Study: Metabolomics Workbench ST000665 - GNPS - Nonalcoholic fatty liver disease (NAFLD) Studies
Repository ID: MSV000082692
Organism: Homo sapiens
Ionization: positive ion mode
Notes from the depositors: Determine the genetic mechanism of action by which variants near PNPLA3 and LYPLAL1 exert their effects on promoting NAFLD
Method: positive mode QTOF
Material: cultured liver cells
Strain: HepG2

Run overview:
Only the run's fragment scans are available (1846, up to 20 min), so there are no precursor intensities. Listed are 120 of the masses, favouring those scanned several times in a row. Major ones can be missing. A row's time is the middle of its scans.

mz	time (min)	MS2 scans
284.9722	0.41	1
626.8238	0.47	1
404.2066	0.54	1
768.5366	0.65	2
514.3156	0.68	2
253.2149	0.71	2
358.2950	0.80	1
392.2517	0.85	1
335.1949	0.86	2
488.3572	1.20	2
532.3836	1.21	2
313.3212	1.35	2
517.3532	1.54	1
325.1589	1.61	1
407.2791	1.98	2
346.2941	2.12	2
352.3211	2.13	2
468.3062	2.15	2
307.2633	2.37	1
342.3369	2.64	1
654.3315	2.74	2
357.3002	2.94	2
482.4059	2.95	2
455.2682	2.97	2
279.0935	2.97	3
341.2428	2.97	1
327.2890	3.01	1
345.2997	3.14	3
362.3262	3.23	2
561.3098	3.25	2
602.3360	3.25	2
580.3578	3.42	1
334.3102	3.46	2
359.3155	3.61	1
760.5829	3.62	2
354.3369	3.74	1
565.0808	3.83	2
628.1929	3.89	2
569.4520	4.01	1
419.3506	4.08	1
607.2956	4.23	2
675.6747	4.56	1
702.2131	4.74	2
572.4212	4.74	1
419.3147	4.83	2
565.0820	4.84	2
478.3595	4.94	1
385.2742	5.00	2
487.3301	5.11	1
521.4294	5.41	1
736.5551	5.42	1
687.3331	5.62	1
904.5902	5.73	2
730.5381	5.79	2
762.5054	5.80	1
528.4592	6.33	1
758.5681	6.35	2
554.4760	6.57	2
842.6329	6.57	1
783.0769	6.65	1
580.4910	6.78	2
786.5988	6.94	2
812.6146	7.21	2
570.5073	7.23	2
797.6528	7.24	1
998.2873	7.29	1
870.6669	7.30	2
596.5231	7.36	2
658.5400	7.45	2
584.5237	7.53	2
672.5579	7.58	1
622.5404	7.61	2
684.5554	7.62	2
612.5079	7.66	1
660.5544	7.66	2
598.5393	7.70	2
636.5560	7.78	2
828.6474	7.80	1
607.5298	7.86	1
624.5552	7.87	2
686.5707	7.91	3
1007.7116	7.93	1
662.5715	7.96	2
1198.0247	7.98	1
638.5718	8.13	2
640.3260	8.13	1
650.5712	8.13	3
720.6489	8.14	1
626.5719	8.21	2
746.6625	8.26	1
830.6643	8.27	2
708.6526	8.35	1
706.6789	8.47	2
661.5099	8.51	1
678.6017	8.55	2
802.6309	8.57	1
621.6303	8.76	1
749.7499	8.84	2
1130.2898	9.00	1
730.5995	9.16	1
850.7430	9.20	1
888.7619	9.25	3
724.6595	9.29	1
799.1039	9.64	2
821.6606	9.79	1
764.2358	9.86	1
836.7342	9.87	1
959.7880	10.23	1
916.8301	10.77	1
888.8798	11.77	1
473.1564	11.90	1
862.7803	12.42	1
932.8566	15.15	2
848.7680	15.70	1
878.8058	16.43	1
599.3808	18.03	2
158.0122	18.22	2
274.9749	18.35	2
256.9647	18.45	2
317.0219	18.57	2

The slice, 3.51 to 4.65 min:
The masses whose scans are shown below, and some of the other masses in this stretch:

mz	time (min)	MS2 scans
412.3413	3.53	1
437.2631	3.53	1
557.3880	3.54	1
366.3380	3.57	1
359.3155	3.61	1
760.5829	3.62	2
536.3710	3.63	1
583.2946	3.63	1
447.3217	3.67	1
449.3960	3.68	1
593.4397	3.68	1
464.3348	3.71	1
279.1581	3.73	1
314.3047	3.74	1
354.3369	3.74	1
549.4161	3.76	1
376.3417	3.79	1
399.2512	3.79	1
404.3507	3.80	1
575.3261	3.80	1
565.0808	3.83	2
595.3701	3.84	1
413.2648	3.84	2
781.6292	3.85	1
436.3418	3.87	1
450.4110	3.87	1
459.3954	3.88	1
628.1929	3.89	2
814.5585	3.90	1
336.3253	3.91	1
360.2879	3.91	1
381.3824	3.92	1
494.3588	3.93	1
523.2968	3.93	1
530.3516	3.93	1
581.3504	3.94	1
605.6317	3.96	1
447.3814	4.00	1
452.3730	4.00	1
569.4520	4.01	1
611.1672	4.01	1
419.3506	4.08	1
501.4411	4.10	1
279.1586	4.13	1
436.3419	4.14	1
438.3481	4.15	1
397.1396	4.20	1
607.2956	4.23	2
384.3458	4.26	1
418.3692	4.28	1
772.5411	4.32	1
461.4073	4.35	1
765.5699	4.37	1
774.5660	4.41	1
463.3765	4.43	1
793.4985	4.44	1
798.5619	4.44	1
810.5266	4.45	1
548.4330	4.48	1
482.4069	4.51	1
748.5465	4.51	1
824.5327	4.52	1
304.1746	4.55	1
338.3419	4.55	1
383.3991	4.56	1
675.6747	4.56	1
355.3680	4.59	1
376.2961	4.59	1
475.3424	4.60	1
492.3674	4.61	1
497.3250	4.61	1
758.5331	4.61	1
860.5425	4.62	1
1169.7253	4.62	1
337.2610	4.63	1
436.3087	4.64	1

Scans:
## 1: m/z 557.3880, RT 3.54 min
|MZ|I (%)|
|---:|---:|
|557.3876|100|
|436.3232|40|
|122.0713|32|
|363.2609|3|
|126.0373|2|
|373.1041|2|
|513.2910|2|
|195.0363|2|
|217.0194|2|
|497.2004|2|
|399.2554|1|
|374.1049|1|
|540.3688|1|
Ion C32H53N4O2S+, likely [M]+ of C32H53N4O2S; structure open. Class: Diazines.
Structure candidates for C32H53N4O2S [M]+, most likely first:
CCCCCCCCC=CCCCCCCCCCC(=O)OCCc1sc[n+](Cc2cnc(C)nc2N)c1C (in silico) 12%
CCCCCCCCC=CCCCCCCCCCC(=O)Nc1nc(C)ncc1C[n+]1csc(CCO)c1C (in silico) 8%
other 80%
Peak formulas, by exact mass:
557.3876: C32H53N4O2S+ precursor
126.0373: C6H8NS+
122.0713: C6H8N3+

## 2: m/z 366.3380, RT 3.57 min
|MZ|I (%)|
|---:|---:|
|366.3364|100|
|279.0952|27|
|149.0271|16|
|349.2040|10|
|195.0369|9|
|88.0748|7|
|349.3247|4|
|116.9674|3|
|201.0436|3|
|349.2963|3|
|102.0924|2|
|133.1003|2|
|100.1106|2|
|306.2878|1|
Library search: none. No formula scored well. Fragments with one fitting formula: 102.0924 C5H12NO+, 88.0748 C4H10NO+.

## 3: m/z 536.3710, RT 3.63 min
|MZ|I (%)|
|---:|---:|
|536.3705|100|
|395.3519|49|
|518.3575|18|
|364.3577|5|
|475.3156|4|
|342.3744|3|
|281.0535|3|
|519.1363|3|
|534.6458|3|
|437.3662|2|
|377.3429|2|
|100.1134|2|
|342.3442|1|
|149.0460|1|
LPE 22:1, C27H54NO7P, [M+H]+; lysophosphatidylethanolamine by its class-specific fragments.
Peak formulas, by exact mass:
536.3705: C27H55NO7P+ precursor
395.3519: C25H47O3+
364.3577: C24H46NO+
342.3744: C22H48NO+

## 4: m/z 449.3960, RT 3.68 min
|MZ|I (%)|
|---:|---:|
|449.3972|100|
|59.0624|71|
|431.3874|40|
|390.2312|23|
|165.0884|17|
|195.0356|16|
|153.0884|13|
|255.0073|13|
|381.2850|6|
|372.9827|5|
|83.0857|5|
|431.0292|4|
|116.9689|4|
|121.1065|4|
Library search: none. No formula scored well. Mass differences fit H2O to 431.3874. Fragments with one fitting formula: 83.0857 C6H11+.

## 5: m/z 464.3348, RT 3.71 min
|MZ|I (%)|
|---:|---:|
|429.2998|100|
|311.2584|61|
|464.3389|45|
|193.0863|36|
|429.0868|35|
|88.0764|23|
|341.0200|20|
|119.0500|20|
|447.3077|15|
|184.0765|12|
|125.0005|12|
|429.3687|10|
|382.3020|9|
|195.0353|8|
Tentative composition C27H46NO5+.
Structure candidates for C27H42O5 [M+NH4]+, most likely first:
CC1CCC2(OC1)OC1CC3C4CC(=O)C5(O)CC(O)CCC5(C)C4CCC3(C)C1C2C 21%
other 79%
Peak formulas, by exact mass:
464.3389: C27H46NO5+ precursor
429.2998: C27H41O4+
311.2584: C19H35O3+
193.0863: C11H13O3+
184.0765: C12H10NO+
119.0500: C8H7O+
88.0764: C4H10NO+

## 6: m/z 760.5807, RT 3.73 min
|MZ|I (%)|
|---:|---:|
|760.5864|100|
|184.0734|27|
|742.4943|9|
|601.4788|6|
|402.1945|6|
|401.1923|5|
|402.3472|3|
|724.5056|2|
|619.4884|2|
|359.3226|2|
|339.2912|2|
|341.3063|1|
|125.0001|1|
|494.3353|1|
Fragments are those of a phosphatidylcholine. Mass fits PC 34:1, C42H82NO8P, as [M+H]+.
Peak formulas, by exact mass:
760.5864: C42H83NO8P+ precursor
402.3472: C27H46O2+•
341.3063: C21H41O3+
339.2912: C21H39O3+
184.0734: C5H15NO4P+

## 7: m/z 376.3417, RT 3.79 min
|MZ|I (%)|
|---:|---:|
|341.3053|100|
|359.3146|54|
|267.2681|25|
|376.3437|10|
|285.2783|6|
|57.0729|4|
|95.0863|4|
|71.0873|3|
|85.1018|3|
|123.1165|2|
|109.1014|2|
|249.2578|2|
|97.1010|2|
Ion C21H46NO4+, likely [M+NH4]+ of C21H42O4; structure open. Class: Glycerolipids.
Peak formulas, by exact mass:
376.3437: C21H46NO4+ precursor
359.3146: C21H43O4+
341.3053: C21H41O3+
285.2783: C18H37O2+
267.2681: C18H35O+

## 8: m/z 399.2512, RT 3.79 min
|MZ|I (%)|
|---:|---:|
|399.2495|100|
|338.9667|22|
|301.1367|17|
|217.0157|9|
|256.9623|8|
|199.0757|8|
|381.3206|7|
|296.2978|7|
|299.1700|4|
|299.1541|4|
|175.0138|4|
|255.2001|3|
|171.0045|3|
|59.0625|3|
Tentative composition C23H36NaO4+. This ion alone may not settle the call.

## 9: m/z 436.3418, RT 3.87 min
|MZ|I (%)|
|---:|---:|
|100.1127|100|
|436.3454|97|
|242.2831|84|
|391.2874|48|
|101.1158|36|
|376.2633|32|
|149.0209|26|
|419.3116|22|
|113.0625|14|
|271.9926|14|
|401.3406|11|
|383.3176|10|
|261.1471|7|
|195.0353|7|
Tentative composition C26H46NO4+. A better scan would help confirm this.
Peak formulas, by exact mass:
436.3454: C26H46NO4+ precursor
391.2874: C24H39O4+
383.3176: C23H43O4+
376.2633: C23H36O4+•
242.2831: C16H36N+

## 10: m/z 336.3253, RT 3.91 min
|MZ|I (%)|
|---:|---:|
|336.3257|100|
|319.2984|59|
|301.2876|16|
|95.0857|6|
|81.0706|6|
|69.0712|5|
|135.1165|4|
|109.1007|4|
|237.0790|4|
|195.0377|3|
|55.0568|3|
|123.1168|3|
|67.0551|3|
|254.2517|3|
Ion formula C22H42NO+; adduct and structure open.
Peak formulas, by exact mass:
336.3257: C22H42NO+ precursor
319.2984: C22H39O+
301.2876: C22H37+
135.1165: C10H15+
123.1168: C9H15+
109.1007: C8H13+
95.0857: C7H11+
81.0706: C6H9+
67.0551: C5H7+

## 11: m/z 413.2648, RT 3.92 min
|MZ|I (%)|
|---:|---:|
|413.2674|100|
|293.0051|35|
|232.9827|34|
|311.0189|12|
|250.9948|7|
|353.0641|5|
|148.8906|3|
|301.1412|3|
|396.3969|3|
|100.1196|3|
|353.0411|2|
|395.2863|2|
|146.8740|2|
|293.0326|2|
Tentative composition C24H38NaO4+.

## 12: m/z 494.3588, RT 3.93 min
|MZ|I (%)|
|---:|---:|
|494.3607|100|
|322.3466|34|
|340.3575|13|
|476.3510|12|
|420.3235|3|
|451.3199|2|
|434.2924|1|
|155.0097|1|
Lipid LPE O-20:1 (C25H52NO6P, [M+H]+); chains and positions are not fixed.
Peak formulas, by exact mass:
494.3607: C25H53NO6P+ precursor
476.3510: C25H51NO5P+
451.3199: C23H48O6P+
420.3235: C22H47NO4P+
340.3575: C22H46NO+
322.3466: C22H44N+

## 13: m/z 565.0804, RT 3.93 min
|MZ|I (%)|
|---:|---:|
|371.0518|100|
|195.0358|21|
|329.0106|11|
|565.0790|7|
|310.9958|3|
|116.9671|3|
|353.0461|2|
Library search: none. Tentative formulas, best first: C27H22N2O8PS+, score 0.09.

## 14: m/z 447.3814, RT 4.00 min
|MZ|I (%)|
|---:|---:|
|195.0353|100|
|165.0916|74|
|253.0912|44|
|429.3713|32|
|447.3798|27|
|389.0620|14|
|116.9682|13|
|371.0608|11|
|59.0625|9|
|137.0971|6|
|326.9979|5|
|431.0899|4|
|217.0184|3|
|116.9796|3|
Ion formula C29H51O3+; adduct and structure open. Much of the strong signal is not assigned to this ion.

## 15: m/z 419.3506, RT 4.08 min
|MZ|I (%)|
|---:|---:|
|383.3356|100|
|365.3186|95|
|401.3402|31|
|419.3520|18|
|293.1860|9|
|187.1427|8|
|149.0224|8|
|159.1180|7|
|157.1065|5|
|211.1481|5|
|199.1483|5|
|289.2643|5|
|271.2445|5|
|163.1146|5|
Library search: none. No formula scored well. Mass differences fit H2O to 401.3402, 3 H2O to 365.3186. Fragments with one fitting formula: 159.1180 C12H15+.

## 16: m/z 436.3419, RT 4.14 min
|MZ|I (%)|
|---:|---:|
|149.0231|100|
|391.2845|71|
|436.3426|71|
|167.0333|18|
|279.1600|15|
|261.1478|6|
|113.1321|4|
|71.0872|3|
Ion C26H46NO4+, likely [M+NH4]+ of C26H42O4; structure open. Class: Benzene and substituted derivatives.
Peak formulas, by exact mass:
436.3426: C26H46NO4+ precursor
391.2845: C24H39O4+
279.1600: C16H23O4+
167.0333: C8H7O4+
149.0231: C8H5O3+
113.1321: C8H17+

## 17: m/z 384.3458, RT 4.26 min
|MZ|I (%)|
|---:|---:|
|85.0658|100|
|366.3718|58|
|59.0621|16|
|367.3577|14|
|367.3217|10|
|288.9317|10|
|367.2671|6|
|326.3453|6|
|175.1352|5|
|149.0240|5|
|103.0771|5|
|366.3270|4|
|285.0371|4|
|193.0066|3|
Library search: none. No formula scored well. Mass differences fit NH3 to 367.3217. Fragments with one fitting formula: 85.0658 C5H9O+.

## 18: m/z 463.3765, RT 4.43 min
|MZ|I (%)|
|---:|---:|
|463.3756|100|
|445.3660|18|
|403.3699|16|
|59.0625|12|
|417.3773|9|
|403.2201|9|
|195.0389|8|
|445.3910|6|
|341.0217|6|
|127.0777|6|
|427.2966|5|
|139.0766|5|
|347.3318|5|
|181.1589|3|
Tentative composition C29H51O4+.

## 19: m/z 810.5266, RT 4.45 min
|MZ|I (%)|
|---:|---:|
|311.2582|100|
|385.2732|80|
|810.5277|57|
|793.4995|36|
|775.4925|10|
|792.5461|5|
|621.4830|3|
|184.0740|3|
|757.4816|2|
Ion C44H77NO10P+, likely [M+NH4]+ of C44H73O10P; structure open. Class: Glycerophospholipids.
Peak formulas, by exact mass:
810.5277: C44H77NO10P+ precursor
793.4995: C44H74O10P+
775.4925: C44H72O9P+
311.2582: C19H35O3+

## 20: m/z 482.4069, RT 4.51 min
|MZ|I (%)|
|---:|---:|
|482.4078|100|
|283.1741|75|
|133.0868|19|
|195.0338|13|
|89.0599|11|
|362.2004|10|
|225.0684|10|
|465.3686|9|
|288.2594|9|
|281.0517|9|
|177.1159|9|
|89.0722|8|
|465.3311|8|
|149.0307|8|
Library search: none. No formula scored well. Fragments with one fitting formula: 133.0868 C6H13O3+, 89.0599 C4H9O2+.

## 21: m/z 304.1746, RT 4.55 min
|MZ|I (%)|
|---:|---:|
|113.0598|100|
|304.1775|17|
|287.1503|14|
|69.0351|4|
[M+NH4]+ of C14H22O6; a weak lead is C=C(C)C(=O)OCCOCCOCCOC(=O)C(=C)C or something close to it. Class: Carboxylic acids and derivatives.
Structure candidates for C14H22O6 [M+NH4]+, most likely first:
C=C(C)C(=O)OCCOCCOCCOC(=O)C(=C)C 47%
other 53%
Peak formulas, by exact mass:
304.1775: C14H26NO6+ precursor
287.1503: C14H23O6+
113.0598: C6H9O2+

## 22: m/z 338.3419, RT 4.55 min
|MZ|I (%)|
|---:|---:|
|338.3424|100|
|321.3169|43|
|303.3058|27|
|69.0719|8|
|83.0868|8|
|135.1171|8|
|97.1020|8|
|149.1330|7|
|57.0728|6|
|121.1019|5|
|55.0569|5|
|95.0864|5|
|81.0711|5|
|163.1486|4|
Ion formula C22H44NO+; adduct and structure open. Class: Fatty Acyls.
Peak formulas, by exact mass:
338.3424: C22H44NO+ precursor
321.3169: C22H41O+
303.3058: C22H39+
163.1486: C12H19+
149.1330: C11H17+
135.1171: C10H15+
121.1019: C9H13+
97.1020: C7H13+
95.0864: C7H11+
81.0711: C6H9+

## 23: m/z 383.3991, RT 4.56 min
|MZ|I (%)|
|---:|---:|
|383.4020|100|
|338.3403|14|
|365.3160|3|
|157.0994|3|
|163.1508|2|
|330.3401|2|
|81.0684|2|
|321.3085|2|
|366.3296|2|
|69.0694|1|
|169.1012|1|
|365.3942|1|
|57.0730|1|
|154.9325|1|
Tentative composition C24H51N2O+.

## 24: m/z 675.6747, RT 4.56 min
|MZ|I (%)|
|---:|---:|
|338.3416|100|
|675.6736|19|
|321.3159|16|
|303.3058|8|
Ion formula C44H87N2O2+; adduct and structure open. Class: Fatty Acyls.
Peak formulas, by exact mass:
675.6736: C44H87N2O2+ precursor
338.3416: C22H44NO+
321.3159: C22H41O+
303.3058: C22H39+

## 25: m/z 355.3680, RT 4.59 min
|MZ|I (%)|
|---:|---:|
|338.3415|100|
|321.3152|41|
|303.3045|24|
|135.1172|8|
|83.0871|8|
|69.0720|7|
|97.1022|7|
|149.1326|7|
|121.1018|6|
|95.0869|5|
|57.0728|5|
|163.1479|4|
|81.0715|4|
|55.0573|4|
Tentative composition C22H47N2O+.
Peak formulas, by exact mass:
338.3415: C22H44NO+
163.1479: C12H19+
149.1326: C11H17+
135.1172: C10H15+
121.1018: C9H13+
97.1022: C7H13+

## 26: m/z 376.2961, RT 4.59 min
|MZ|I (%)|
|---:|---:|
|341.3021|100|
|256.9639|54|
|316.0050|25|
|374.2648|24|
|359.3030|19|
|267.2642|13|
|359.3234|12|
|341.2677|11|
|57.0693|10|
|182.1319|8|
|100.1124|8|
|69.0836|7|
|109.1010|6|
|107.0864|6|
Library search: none. No formula scored well. Fragments with one fitting formula: 109.1010 C8H13+, 107.0864 C8H11+, 100.1124 C6H14N+, 57.0693 C4H9+.

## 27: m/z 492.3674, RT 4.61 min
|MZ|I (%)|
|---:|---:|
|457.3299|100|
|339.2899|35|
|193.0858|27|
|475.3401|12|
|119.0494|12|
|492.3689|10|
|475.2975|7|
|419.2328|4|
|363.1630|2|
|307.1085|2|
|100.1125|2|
Tentative composition C29H50NO5+.
Peak formulas, by exact mass:
492.3689: C29H50NO5+ precursor
475.3401: C29H47O5+
457.3299: C29H45O4+
339.2899: C21H39O3+
193.0858: C11H13O3+
119.0494: C8H7O+

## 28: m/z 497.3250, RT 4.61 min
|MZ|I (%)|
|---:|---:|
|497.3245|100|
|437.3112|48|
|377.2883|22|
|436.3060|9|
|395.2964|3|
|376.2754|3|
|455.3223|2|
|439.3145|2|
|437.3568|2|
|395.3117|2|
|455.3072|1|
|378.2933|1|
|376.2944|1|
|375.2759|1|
Tentative composition C29H46NaO5+. This ion alone may not settle the call.

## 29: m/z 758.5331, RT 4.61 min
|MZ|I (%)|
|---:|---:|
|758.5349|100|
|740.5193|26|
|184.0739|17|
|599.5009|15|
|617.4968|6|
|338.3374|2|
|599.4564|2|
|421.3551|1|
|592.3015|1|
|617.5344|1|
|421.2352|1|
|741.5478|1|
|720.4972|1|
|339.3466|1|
Tentatively the lipid PE 36:3;O (C41H76NO9P, [M+H]+).
Peak formulas, by exact mass:
758.5349: C41H77NO9P+ precursor
740.5193: C41H75NO8P+
599.5009: C39H67O4+
421.3551: C23H49O6+
421.2352: C20H38O7P+
184.0739: C5H15NO4P+

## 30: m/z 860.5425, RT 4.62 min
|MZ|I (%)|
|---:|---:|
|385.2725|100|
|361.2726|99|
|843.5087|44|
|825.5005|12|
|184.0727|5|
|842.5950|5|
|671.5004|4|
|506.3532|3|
Tentative composition C48H79NO10P+.
Peak formulas, by exact mass:
361.2726: C23H37O3+
184.0727: C5H15NO4P+

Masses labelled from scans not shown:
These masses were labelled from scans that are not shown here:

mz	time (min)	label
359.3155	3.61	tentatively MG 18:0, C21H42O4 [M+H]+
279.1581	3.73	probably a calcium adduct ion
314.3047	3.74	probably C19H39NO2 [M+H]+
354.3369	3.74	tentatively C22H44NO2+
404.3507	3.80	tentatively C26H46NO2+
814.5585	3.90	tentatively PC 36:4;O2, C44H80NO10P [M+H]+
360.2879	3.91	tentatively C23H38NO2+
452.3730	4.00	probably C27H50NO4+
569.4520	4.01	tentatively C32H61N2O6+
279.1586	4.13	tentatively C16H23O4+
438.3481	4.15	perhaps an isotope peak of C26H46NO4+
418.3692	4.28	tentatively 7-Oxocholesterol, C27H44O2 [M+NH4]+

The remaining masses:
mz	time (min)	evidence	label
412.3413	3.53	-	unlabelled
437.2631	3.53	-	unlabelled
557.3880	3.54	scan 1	probably C32H53N4O2S [M]+
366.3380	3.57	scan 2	unlabelled
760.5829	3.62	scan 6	PC 34:1, C42H82NO8P [M+H]+
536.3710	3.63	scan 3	LPE 22:1, C27H54NO7P [M+H]+
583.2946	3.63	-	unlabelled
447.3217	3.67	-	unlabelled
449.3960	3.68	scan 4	unlabelled
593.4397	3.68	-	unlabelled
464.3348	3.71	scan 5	tentatively C27H46NO5+
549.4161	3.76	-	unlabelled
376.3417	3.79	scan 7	probably C21H42O4 [M+NH4]+
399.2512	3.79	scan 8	tentatively C23H36NaO4+
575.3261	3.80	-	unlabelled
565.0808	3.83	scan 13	unlabelled
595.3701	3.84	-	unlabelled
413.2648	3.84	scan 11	tentatively C24H38NaO4+
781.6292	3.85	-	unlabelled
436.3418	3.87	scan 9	tentatively C26H46NO4+
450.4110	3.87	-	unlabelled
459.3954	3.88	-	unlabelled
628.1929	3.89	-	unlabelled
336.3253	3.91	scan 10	C22H42NO+
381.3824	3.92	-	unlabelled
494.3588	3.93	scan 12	LPE O-20:1, C25H52NO6P [M+H]+
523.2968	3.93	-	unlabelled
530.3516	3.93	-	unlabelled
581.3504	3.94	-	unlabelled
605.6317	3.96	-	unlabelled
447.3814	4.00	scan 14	probably C29H51O3+ (the spectrum may be mixed)
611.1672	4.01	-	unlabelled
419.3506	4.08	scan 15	unlabelled
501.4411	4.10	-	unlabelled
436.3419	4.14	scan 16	probably C26H42O4 [M+NH4]+
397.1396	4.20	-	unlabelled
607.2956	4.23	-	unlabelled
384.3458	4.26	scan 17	unlabelled
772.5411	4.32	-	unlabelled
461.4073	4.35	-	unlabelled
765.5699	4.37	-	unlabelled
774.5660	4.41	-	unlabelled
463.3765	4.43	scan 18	tentatively C29H51O4+
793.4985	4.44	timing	probably [M+H]+ of the molecule that gives 810.5266 (C44H73O10P)
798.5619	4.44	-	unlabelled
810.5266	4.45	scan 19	probably C44H73O10P [M+NH4]+
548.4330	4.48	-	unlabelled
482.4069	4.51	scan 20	unlabelled
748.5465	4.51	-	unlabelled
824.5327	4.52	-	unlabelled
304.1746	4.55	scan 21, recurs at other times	tentatively C=C(C)C(=O)OCCOCCOCCOC(=O)C(=C)C or an isomer, C14H22O6 [M+NH4]+, usually a lab contaminant (perhaps background, or a peak's tail)
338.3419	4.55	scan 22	C22H44NO+
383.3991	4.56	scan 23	tentatively C24H51N2O+
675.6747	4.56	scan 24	C44H87N2O2+
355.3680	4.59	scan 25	tentatively C22H47N2O+
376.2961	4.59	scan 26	unlabelled
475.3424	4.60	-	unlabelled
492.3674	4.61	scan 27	tentatively C29H50NO5+
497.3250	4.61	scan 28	tentatively C29H46NaO5+
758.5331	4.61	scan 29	tentatively PE 36:3;O, C41H76NO9P [M+H]+
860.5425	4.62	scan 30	tentatively C48H79NO10P+
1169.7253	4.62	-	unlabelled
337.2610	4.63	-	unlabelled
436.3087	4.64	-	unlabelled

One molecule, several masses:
- At 4.45 min, 2 masses probably come from one molecule, C44H73O10P: 810.5266 [M+NH4]+ and 793.4985 [M+H]+.